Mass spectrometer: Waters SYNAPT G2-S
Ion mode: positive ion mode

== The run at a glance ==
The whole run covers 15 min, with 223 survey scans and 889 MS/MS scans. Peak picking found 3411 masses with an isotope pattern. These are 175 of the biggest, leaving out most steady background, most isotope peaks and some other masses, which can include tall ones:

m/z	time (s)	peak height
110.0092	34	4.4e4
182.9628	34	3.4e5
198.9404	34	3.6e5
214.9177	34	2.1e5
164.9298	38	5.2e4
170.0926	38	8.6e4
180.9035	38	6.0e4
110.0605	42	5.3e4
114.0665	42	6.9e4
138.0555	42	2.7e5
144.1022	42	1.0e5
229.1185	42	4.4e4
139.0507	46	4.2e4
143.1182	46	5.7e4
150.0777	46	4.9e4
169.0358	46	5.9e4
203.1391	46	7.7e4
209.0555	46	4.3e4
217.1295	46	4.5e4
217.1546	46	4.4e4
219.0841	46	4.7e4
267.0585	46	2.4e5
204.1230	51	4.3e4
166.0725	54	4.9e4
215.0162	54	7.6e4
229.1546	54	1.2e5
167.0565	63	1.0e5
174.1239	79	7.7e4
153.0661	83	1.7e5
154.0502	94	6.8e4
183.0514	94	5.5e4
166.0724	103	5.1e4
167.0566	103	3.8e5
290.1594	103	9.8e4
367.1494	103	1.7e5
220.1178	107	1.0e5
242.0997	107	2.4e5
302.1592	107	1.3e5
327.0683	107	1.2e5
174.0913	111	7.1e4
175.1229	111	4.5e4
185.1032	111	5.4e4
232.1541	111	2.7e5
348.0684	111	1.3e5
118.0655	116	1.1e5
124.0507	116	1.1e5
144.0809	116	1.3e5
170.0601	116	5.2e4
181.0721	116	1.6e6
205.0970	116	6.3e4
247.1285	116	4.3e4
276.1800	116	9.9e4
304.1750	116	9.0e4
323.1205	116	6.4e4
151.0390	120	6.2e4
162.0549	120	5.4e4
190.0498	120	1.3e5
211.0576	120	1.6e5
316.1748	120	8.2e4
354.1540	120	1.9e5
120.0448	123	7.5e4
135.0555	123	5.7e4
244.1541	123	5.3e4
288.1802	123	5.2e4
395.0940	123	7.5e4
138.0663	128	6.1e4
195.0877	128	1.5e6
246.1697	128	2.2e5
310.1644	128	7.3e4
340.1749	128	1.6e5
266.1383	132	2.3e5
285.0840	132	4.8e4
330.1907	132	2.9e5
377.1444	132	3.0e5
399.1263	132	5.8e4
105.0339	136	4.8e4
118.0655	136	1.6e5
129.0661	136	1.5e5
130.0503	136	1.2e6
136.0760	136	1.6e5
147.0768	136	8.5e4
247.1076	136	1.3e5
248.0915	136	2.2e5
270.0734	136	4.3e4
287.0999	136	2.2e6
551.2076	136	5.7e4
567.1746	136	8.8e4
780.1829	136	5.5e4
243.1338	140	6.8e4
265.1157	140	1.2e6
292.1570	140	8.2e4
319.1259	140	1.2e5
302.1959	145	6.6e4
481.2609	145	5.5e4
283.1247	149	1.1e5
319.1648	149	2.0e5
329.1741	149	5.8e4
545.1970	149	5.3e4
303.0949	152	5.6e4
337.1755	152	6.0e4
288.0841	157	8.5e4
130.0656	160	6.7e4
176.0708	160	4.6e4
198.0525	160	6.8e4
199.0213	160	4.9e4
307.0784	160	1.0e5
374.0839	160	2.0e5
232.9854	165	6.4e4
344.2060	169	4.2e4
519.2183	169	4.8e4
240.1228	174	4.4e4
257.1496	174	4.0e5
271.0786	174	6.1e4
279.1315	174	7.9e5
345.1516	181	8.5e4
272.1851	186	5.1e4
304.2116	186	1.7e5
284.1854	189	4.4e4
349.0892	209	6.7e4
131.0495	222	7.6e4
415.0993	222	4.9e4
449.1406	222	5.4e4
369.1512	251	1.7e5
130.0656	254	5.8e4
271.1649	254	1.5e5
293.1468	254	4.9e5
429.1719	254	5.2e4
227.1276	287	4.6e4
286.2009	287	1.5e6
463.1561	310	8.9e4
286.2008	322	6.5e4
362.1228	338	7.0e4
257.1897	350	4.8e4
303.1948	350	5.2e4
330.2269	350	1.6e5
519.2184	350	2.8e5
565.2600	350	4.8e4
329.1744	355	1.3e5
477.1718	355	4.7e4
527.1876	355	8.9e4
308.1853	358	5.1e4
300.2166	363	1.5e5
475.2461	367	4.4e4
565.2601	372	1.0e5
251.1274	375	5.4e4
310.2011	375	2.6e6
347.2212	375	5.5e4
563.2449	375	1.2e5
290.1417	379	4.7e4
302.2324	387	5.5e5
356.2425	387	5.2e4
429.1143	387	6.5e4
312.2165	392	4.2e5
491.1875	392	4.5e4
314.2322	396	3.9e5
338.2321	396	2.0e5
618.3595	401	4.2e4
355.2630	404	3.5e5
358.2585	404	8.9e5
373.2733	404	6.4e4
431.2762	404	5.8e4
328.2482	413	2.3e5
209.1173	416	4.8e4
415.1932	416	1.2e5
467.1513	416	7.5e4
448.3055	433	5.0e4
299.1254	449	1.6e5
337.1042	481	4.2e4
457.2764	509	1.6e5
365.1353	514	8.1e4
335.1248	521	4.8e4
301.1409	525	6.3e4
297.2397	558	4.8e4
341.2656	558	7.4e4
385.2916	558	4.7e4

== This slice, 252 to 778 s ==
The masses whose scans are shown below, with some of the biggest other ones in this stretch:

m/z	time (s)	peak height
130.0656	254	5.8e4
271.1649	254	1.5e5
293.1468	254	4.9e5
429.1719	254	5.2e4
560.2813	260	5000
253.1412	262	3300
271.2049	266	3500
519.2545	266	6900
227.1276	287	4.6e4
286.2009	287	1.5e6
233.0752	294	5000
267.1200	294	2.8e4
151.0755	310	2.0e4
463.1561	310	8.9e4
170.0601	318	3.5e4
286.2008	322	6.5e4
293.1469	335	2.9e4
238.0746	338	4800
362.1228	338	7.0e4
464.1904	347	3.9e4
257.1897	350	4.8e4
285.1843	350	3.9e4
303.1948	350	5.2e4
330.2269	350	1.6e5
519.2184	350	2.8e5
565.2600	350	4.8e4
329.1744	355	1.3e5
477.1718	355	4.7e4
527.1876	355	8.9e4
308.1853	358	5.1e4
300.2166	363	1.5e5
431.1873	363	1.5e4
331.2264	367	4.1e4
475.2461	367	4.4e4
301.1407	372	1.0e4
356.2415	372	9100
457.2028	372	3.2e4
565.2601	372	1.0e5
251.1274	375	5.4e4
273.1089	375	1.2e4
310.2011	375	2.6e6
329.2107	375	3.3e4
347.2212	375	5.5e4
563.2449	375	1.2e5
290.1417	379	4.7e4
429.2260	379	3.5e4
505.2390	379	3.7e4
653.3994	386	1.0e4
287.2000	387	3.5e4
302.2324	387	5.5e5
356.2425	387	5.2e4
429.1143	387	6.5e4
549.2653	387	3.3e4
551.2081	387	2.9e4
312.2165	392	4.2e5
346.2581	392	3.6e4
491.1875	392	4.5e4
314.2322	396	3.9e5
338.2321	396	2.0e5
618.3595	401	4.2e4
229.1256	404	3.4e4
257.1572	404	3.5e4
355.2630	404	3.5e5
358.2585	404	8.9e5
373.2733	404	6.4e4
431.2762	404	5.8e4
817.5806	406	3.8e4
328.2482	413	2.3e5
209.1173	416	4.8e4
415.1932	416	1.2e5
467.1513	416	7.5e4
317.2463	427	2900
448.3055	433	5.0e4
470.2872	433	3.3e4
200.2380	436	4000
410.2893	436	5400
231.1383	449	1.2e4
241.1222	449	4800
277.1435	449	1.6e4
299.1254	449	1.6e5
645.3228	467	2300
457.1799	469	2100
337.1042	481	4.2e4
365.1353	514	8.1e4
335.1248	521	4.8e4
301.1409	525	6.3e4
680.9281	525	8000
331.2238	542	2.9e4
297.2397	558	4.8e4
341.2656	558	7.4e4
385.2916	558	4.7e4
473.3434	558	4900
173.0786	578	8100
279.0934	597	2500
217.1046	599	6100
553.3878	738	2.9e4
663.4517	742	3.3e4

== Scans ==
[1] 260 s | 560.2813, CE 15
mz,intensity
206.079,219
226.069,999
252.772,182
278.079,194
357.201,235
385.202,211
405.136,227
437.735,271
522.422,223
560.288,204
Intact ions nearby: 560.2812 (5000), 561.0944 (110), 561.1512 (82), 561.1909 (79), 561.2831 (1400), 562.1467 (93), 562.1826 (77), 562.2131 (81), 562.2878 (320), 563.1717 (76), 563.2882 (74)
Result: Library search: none. No formula scored well. Precursor loses C8H13NO5 to 357.201.

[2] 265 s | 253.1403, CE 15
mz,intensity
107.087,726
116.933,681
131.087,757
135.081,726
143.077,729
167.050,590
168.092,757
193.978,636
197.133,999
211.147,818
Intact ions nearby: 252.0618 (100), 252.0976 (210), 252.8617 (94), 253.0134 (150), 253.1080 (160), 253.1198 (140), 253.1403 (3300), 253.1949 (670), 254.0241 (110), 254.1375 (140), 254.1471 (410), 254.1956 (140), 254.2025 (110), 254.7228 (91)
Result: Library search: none. No formula scored well.

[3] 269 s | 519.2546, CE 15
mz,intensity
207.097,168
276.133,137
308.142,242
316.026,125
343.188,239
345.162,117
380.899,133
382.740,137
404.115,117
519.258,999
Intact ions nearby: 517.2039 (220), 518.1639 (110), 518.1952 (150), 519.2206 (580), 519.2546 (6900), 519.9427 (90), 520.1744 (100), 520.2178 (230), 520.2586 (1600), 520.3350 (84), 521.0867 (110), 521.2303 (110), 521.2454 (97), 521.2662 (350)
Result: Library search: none. No formula scored well.

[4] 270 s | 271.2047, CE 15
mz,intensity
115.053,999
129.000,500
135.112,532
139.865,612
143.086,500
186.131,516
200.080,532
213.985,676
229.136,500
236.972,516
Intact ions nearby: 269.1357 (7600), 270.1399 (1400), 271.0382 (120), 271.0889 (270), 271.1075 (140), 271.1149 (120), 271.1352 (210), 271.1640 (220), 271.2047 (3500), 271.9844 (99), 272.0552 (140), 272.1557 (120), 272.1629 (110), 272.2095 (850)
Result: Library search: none. No formula scored well. Fragments with one fitting formula: 143.086 C11H11+.

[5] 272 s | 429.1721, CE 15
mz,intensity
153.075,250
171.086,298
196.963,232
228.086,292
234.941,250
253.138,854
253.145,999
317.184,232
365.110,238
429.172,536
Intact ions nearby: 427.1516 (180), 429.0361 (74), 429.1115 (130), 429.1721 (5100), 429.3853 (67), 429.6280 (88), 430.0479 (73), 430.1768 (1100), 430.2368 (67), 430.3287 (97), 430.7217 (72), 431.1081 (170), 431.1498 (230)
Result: Ion formula C18H30NaO10+; adduct and structure open. This scan alone may not settle the call. Much of the strong signal is not assigned to this ion.

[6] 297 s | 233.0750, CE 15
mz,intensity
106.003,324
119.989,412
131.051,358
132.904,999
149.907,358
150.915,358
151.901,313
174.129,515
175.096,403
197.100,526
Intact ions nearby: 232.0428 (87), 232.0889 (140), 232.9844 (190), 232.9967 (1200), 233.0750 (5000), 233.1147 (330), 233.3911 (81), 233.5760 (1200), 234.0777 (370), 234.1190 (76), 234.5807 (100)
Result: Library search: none. No formula scored well.

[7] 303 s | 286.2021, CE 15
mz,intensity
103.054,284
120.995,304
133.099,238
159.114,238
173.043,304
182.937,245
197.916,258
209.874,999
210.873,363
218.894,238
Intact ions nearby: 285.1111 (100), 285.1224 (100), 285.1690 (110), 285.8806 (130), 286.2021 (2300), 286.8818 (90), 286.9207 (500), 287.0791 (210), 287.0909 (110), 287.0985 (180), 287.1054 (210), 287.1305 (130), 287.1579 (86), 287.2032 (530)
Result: Ion formula C15H28NO4+; adduct and structure open. This scan alone may not settle the call. Much of the strong signal is not assigned to this ion.

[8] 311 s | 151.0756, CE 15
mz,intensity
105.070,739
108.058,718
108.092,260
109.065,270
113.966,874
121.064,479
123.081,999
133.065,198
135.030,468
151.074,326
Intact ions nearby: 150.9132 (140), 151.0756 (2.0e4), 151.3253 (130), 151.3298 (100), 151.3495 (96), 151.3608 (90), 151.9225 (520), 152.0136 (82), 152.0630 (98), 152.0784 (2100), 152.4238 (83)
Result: Ion formula C9H11O2+; adduct and structure open. (p = 0.99).
Annotated peaks: 151.074: precursor | 133.065: C9H9O+ (loss of H2O) | 123.081: C8H11O+ (loss of CO) | 121.064: C8H9O+ (loss of CH2O) | 109.065: C7H9O+ (loss of C2H2O) | 105.070: C8H9+ (loss of CH2O2)
Possible structures for C9H10O2 [M+H]+ (probability): 0.20 CC1=CC(=O)C(C)=C(C)C1=O | 0.11 2-(2-methylpropylidene)cyclopent-4-ene-1,3-dione, CC(C)C=C1C(=O)C=CC1=O | 0.10 CCC1=CC(=O)C(C)=CC1=O | 0.59 something else

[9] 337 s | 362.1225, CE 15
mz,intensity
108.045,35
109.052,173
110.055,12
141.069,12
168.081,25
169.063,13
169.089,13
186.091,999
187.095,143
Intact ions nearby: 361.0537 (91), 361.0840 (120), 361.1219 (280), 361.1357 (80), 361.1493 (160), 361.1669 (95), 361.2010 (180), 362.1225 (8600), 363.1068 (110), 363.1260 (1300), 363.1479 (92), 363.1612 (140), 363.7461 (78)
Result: Likely formula C18H19NO7 ([M+H]+, ion C18H20NO7+). (p = 0.98). Likely class: Organooxygen compounds.
Annotated peaks: 186.091: C12H12NO+
Possible structures for C18H19NO7 [M+H]+ (probability): 0.19 O=C(O)C1OC(Oc2ccc(Nc3ccccc3)cc2)C(O)C(O)C1O (in silico) | 0.81 something else

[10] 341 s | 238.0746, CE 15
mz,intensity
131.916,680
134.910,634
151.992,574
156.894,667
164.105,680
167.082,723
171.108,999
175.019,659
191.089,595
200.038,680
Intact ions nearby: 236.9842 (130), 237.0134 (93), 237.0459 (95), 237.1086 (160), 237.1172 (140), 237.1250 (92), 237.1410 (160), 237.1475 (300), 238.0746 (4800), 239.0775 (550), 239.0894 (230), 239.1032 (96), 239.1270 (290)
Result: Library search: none. No formula scored well.

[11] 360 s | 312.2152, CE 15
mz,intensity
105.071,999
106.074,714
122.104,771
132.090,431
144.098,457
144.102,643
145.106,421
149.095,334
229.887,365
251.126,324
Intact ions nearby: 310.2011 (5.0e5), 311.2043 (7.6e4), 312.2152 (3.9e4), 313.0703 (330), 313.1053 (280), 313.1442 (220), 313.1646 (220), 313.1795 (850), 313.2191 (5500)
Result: Ion formula probably C17H30NO4+. This scan alone may not settle the call. Much of the strong signal is not assigned to this ion.

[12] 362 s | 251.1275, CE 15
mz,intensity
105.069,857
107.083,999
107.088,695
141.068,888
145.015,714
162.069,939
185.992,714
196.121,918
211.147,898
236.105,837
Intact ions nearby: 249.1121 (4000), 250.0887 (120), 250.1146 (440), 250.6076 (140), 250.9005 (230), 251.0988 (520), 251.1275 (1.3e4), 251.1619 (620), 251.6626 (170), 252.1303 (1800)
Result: Ion formula probably C14H19O4+. Much of the strong signal is not assigned to this ion.

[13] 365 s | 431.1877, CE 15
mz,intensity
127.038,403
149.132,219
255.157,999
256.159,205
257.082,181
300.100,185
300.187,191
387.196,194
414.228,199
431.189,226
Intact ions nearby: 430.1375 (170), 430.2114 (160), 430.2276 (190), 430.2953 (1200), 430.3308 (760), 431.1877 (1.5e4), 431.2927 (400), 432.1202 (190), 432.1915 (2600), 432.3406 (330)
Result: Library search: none. No formula scored well. Precursor loses CO2 to 387.196, C6H8O6 to 255.157.

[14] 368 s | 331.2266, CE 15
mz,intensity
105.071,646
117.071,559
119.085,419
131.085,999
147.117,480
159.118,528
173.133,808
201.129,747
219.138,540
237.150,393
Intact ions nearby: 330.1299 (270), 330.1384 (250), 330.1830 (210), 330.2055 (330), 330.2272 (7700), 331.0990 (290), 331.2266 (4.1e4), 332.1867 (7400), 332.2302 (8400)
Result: Ion formula C21H31O3+; adduct and structure open. (p = 0.97).
Annotated peaks: 237.150: C14H21O3+ (loss of C7H10) | 219.138: C14H19O2+ | 201.129: C14H17O+ | 173.133: C13H17+ | 159.118: C12H15+ | 147.117: C11H15+ | 131.085: C10H11+ | 119.085: C9H11+ | 117.071: C9H9+ | 105.071: C8H9+

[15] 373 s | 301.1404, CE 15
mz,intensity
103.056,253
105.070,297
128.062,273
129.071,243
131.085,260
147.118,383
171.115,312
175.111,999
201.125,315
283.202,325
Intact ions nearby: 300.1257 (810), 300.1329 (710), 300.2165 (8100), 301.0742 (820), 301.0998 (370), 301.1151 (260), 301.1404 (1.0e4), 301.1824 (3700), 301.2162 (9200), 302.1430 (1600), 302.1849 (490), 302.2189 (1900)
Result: Ion formula probably C16H22NaO4+. (p = 0.69) The spectrum may be mixed.
Annotated peaks: 201.125: C12H18NaO+ | 175.111: C12H15O+ | 147.118: C11H15+ | 131.085: C10H11+ | 129.071: C10H9+ | 105.070: C8H9+

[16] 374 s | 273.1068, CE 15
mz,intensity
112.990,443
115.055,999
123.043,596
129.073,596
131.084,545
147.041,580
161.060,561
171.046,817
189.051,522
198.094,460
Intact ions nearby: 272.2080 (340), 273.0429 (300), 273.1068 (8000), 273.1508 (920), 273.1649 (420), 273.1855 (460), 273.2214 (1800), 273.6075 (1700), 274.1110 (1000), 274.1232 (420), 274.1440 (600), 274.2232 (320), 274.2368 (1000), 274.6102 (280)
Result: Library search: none. No formula scored well. Fragments with one fitting formula: 115.055 C9H7+. The spectrum may be mixed.

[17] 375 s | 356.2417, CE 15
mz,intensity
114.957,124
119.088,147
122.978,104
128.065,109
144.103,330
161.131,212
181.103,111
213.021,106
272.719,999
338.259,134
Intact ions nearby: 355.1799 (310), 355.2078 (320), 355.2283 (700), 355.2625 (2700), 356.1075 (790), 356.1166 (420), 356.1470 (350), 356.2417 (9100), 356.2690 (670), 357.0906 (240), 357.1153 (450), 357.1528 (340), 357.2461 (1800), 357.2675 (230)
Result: Ion formula probably C19H34NO5+. This scan alone may not settle the call. Much of the strong signal is not assigned to this ion.

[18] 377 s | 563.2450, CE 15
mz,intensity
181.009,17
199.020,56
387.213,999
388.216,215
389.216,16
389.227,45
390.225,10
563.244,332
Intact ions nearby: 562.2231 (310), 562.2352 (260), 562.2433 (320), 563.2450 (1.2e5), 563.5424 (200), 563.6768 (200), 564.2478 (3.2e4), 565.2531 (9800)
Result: Likely formula C27H40O11 ([M+Na]+, ion C27H40NaO11+). (p = 0.98).
Annotated peaks: 563.244: precursor | 389.227: C21H34NaO5+ | 387.213: C21H32NaO5+ | 199.020: C6H8NaO6+
Possible structures for C27H40O11 [M+Na]+ (probability): 0.16 Tetrahydroaldosterone-3-glucuronide, CC12CCC(OC3OC(C(=O)O)C(O)C(O)C3O)CC1CCC1C2C2CC3(C(O)O2)C(C(=O)CO)CCC13 | 0.12 CC12CCC(O)CC1CCC1C2C(=O)CC2(C)C1CCC2(O)C(=O)COC1OC(C(=O)O)C(O)C(O)C1O | 0.72 something else

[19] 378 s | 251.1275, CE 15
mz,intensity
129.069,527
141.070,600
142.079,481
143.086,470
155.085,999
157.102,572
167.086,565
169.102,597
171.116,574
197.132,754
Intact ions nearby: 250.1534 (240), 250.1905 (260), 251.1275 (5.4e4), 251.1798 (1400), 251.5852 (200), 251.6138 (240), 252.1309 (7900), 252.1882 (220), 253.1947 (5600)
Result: Ion formula C14H19O4+; adduct and structure open. (p = 0.98).
Annotated peaks: 171.116: C13H15+ (loss of CH4O4) | 169.102: C13H13+ | 167.086: C13H11+ | 157.102: C12H13+ (loss of C2H6O4) | 155.085: C12H11+ | 143.086: C11H11+ | 141.070: C11H9+ | 129.069: C10H9+

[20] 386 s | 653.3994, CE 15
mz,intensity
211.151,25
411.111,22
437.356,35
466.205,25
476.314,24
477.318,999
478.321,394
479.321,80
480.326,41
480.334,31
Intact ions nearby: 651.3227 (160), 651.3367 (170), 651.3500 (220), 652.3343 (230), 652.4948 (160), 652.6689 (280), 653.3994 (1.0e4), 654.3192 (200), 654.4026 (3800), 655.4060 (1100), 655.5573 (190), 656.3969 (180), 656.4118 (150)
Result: Likely formula C34H56N2O10 ([M+H]+, ion C34H57N2O10+). (p = 0.92). Likely class: Steroids and steroid derivatives. This scan alone may not settle the call.
Annotated peaks: 479.321: C24H47O9+

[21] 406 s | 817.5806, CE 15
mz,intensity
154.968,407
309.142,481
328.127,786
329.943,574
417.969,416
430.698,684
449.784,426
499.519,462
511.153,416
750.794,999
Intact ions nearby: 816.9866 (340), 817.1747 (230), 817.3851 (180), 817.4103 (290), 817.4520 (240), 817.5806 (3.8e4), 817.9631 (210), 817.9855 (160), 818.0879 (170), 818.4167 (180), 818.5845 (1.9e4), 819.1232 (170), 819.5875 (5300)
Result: Ion formula probably C48H81O10+. This scan alone may not settle the call. Much of the strong signal is not assigned to this ion.

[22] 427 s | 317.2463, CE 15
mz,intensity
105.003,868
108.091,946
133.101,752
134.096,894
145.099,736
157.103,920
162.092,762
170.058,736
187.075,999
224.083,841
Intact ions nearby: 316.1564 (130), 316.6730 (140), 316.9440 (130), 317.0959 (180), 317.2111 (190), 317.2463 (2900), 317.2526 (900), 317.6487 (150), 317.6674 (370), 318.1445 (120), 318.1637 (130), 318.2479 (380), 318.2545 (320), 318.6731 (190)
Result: Ion formula probably C21H33O2+. This scan alone may not settle the call. Much of the strong signal is not assigned to this ion. The spectrum may be mixed.

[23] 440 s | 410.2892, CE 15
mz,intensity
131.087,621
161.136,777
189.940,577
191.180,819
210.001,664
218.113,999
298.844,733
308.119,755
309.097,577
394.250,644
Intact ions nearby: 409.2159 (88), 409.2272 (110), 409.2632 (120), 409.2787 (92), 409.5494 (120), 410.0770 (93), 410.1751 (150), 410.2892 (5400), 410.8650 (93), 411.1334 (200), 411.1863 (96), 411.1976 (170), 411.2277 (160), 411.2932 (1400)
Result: Ion formula probably C23H40NO5+. This scan alone may not settle the call. Much of the strong signal is not assigned to this ion.

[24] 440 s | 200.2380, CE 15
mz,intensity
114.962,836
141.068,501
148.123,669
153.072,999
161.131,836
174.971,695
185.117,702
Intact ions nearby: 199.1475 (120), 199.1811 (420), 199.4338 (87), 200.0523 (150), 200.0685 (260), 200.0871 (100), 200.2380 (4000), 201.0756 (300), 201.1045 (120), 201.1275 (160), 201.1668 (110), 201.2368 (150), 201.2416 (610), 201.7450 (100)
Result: Ion formula probably C13H30N+. This scan alone may not settle the call. Much of the strong signal is not assigned to this ion.

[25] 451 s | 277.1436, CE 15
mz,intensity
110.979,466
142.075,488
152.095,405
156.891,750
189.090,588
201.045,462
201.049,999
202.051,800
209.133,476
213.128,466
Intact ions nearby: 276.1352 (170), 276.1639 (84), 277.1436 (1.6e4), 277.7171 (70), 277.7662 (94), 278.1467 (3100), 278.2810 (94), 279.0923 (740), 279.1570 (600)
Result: Ion formula probably C16H21O4+. Much of the strong signal is not assigned to this ion.

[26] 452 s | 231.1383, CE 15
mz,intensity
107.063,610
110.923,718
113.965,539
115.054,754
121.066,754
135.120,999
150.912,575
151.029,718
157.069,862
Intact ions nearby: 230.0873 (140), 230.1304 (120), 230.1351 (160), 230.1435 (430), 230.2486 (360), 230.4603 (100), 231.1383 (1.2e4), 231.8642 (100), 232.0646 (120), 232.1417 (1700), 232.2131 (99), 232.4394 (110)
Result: Ion formula C15H19O2+; adduct and structure open. This scan alone may not settle the call. Much of the strong signal is not assigned to this ion.

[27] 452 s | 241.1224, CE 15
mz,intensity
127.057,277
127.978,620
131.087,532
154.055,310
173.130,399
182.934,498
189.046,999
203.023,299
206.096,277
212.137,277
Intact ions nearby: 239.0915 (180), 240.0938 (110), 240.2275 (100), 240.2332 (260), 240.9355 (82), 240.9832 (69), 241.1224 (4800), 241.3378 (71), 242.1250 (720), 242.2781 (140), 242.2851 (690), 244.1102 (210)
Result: Ion formula probably C16H17O2+. This ion alone may not settle the call. Much of the strong signal is not assigned to this ion.

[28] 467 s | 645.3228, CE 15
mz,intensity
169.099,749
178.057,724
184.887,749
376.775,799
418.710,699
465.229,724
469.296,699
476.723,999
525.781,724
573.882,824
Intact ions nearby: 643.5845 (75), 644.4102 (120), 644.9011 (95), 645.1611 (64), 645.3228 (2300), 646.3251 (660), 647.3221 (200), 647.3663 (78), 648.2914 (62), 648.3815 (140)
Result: Ion formula C33H50NaO11+; adduct and structure open. This scan alone may not settle the call. Much of the strong signal is not assigned to this ion.

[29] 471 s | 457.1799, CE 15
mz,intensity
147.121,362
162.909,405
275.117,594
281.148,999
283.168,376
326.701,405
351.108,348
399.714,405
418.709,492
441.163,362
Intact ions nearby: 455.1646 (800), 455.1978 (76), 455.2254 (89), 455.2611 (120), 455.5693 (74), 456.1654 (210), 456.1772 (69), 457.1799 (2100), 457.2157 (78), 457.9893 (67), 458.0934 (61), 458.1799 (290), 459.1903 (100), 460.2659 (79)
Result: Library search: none. No formula scored well. Precursor loses C6H8O6 to 281.148.

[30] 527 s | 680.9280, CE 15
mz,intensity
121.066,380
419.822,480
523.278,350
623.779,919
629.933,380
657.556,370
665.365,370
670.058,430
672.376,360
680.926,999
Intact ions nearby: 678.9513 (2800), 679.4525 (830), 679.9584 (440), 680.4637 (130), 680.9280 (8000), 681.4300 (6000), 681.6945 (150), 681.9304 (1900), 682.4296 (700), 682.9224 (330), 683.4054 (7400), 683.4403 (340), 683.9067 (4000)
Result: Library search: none. No formula scored well. Fragments with one fitting formula: 121.066 C8H9O+.

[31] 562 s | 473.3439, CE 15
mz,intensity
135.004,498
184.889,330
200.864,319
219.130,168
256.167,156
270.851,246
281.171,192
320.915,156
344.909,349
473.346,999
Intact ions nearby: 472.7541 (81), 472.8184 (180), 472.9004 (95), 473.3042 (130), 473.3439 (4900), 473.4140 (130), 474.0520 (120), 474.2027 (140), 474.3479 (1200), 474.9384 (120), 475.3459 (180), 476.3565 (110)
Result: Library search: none. No formula scored well.

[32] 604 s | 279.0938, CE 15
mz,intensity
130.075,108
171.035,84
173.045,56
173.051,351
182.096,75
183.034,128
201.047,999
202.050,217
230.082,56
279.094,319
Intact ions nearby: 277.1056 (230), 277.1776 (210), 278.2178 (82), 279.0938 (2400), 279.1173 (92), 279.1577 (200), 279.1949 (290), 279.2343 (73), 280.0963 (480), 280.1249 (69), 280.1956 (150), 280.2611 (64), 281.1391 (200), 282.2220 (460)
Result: [M+H]+ of C18H15OP; best candidate, uncertain: Triphenylphosphine oxide, O=P(c1ccccc1)(c1ccccc1)c1ccccc1. (p = 0.67). Likely class: Benzene and substituted derivatives. This scan alone may not settle the call.
Annotated peaks: 279.094: precursor | 201.047: C12H10OP+ (loss of C6H6)
Possible structures for C18H15OP [M+H]+ (probability): 0.67 Triphenylphosphine oxide, O=P(c1ccccc1)(c1ccccc1)c1ccccc1 | 0.33 something else

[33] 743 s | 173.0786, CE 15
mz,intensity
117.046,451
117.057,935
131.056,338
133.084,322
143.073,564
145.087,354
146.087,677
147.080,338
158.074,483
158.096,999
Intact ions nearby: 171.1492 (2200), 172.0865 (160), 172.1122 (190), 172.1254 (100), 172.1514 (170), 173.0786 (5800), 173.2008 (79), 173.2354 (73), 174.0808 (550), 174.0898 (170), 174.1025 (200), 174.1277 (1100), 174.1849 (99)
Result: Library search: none. No formula scored well.

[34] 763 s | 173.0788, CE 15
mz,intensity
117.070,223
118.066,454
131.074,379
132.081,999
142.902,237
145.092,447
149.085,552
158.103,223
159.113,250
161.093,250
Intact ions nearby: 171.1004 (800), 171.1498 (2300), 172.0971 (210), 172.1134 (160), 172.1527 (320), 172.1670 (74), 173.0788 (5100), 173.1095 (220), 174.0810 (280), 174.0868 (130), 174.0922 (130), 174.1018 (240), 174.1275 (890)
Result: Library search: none. No formula scored well.

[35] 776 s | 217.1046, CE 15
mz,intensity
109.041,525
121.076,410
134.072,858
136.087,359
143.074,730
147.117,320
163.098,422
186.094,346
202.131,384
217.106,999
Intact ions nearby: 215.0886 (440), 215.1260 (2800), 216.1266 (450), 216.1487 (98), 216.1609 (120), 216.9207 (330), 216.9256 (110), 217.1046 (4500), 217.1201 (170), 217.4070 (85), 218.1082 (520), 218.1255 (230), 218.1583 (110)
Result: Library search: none. No formula scored well.

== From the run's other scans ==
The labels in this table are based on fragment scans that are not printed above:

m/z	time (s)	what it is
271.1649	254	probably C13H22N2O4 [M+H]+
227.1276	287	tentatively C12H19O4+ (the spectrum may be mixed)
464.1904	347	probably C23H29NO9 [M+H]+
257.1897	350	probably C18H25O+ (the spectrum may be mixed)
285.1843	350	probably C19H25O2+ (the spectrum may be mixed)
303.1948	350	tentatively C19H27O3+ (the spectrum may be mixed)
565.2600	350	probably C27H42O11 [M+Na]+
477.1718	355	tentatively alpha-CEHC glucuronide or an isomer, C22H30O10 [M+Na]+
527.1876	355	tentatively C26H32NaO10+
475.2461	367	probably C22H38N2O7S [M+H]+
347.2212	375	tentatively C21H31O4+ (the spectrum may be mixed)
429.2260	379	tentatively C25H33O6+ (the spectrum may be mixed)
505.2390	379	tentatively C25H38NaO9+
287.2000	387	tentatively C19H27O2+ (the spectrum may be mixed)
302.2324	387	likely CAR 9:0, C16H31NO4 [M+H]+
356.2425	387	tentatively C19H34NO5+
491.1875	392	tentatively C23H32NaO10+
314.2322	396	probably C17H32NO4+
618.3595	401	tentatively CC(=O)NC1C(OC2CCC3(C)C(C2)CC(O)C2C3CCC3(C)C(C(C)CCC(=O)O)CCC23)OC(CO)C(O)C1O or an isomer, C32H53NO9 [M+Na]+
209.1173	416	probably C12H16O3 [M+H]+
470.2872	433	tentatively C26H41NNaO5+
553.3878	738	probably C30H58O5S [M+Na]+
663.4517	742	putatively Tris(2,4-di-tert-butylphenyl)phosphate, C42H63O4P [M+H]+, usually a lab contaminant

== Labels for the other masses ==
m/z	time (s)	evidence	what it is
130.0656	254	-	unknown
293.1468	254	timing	probably [M+Na]+ of the molecule that gives 271.1649 (C13H22N2O4)
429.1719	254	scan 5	probably C18H30NaO10+ (the spectrum may be mixed)
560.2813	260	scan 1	unknown
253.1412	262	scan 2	unknown
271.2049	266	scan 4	unknown
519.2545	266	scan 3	unknown
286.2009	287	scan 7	probably C15H28NO4+ (the spectrum may be mixed)
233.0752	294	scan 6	unknown
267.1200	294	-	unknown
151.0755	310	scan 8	C9H11O2+
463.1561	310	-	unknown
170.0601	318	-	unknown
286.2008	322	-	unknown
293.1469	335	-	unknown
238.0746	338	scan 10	unknown
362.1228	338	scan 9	probably C18H19NO7 [M+H]+
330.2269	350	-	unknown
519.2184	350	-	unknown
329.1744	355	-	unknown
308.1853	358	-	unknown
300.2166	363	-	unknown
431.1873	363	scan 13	unknown
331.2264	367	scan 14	C21H31O3+
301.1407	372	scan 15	tentatively C16H22NaO4+ (the spectrum may be mixed)
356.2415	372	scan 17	tentatively C19H34NO5+ (the spectrum may be mixed)
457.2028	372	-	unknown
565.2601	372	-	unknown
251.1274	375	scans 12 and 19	tentatively C14H19O4+ (the spectrum may be mixed)
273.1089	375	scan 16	unknown
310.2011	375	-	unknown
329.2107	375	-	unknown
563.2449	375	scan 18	probably C27H40O11 [M+Na]+
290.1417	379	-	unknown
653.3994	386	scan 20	probably C34H56N2O10 [M+H]+
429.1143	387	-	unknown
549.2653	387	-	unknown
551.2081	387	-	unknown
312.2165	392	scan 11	tentatively C17H30NO4+ (the spectrum may be mixed)
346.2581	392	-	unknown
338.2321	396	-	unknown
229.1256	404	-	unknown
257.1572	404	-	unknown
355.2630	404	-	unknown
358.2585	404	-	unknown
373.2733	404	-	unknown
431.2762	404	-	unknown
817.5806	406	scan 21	tentatively C48H81O10+ (the spectrum may be mixed)
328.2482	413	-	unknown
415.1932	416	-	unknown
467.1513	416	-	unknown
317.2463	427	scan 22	tentatively C21H33O2+ (the spectrum may be mixed)
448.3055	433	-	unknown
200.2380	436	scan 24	tentatively C13H30N+ (the spectrum may be mixed)
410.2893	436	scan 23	tentatively C23H40NO5+ (the spectrum may be mixed)
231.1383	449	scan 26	probably C15H19O2+ (the spectrum may be mixed)
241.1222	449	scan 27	tentatively C16H17O2+ (the spectrum may be mixed)
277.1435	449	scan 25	tentatively C16H21O4+ (the spectrum may be mixed)
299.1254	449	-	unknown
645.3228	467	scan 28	probably C33H50NaO11+ (the spectrum may be mixed)
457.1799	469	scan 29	unknown
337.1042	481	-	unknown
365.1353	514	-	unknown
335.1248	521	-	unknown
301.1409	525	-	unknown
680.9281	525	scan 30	unknown
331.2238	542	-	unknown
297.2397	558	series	likely an ethoxylated polymer, one of a series with steps of C2H4O
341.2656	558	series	likely an ethoxylated polymer, one of a series with steps of C2H4O
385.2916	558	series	likely an ethoxylated polymer, one of a series with steps of C2H4O
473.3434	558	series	likely an ethoxylated polymer, one of a series with steps of C2H4O
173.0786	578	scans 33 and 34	unknown
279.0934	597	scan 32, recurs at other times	tentatively Triphenylphosphine oxide, C18H15OP [M+H]+, usually a lab contaminant (perhaps background, or a peak's tail)
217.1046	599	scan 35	unknown

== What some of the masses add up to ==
- At 254 s, 2 masses probably come from one molecule, C13H22N2O4: 271.1649 [M+H]+ and 293.1468 [M+Na]+.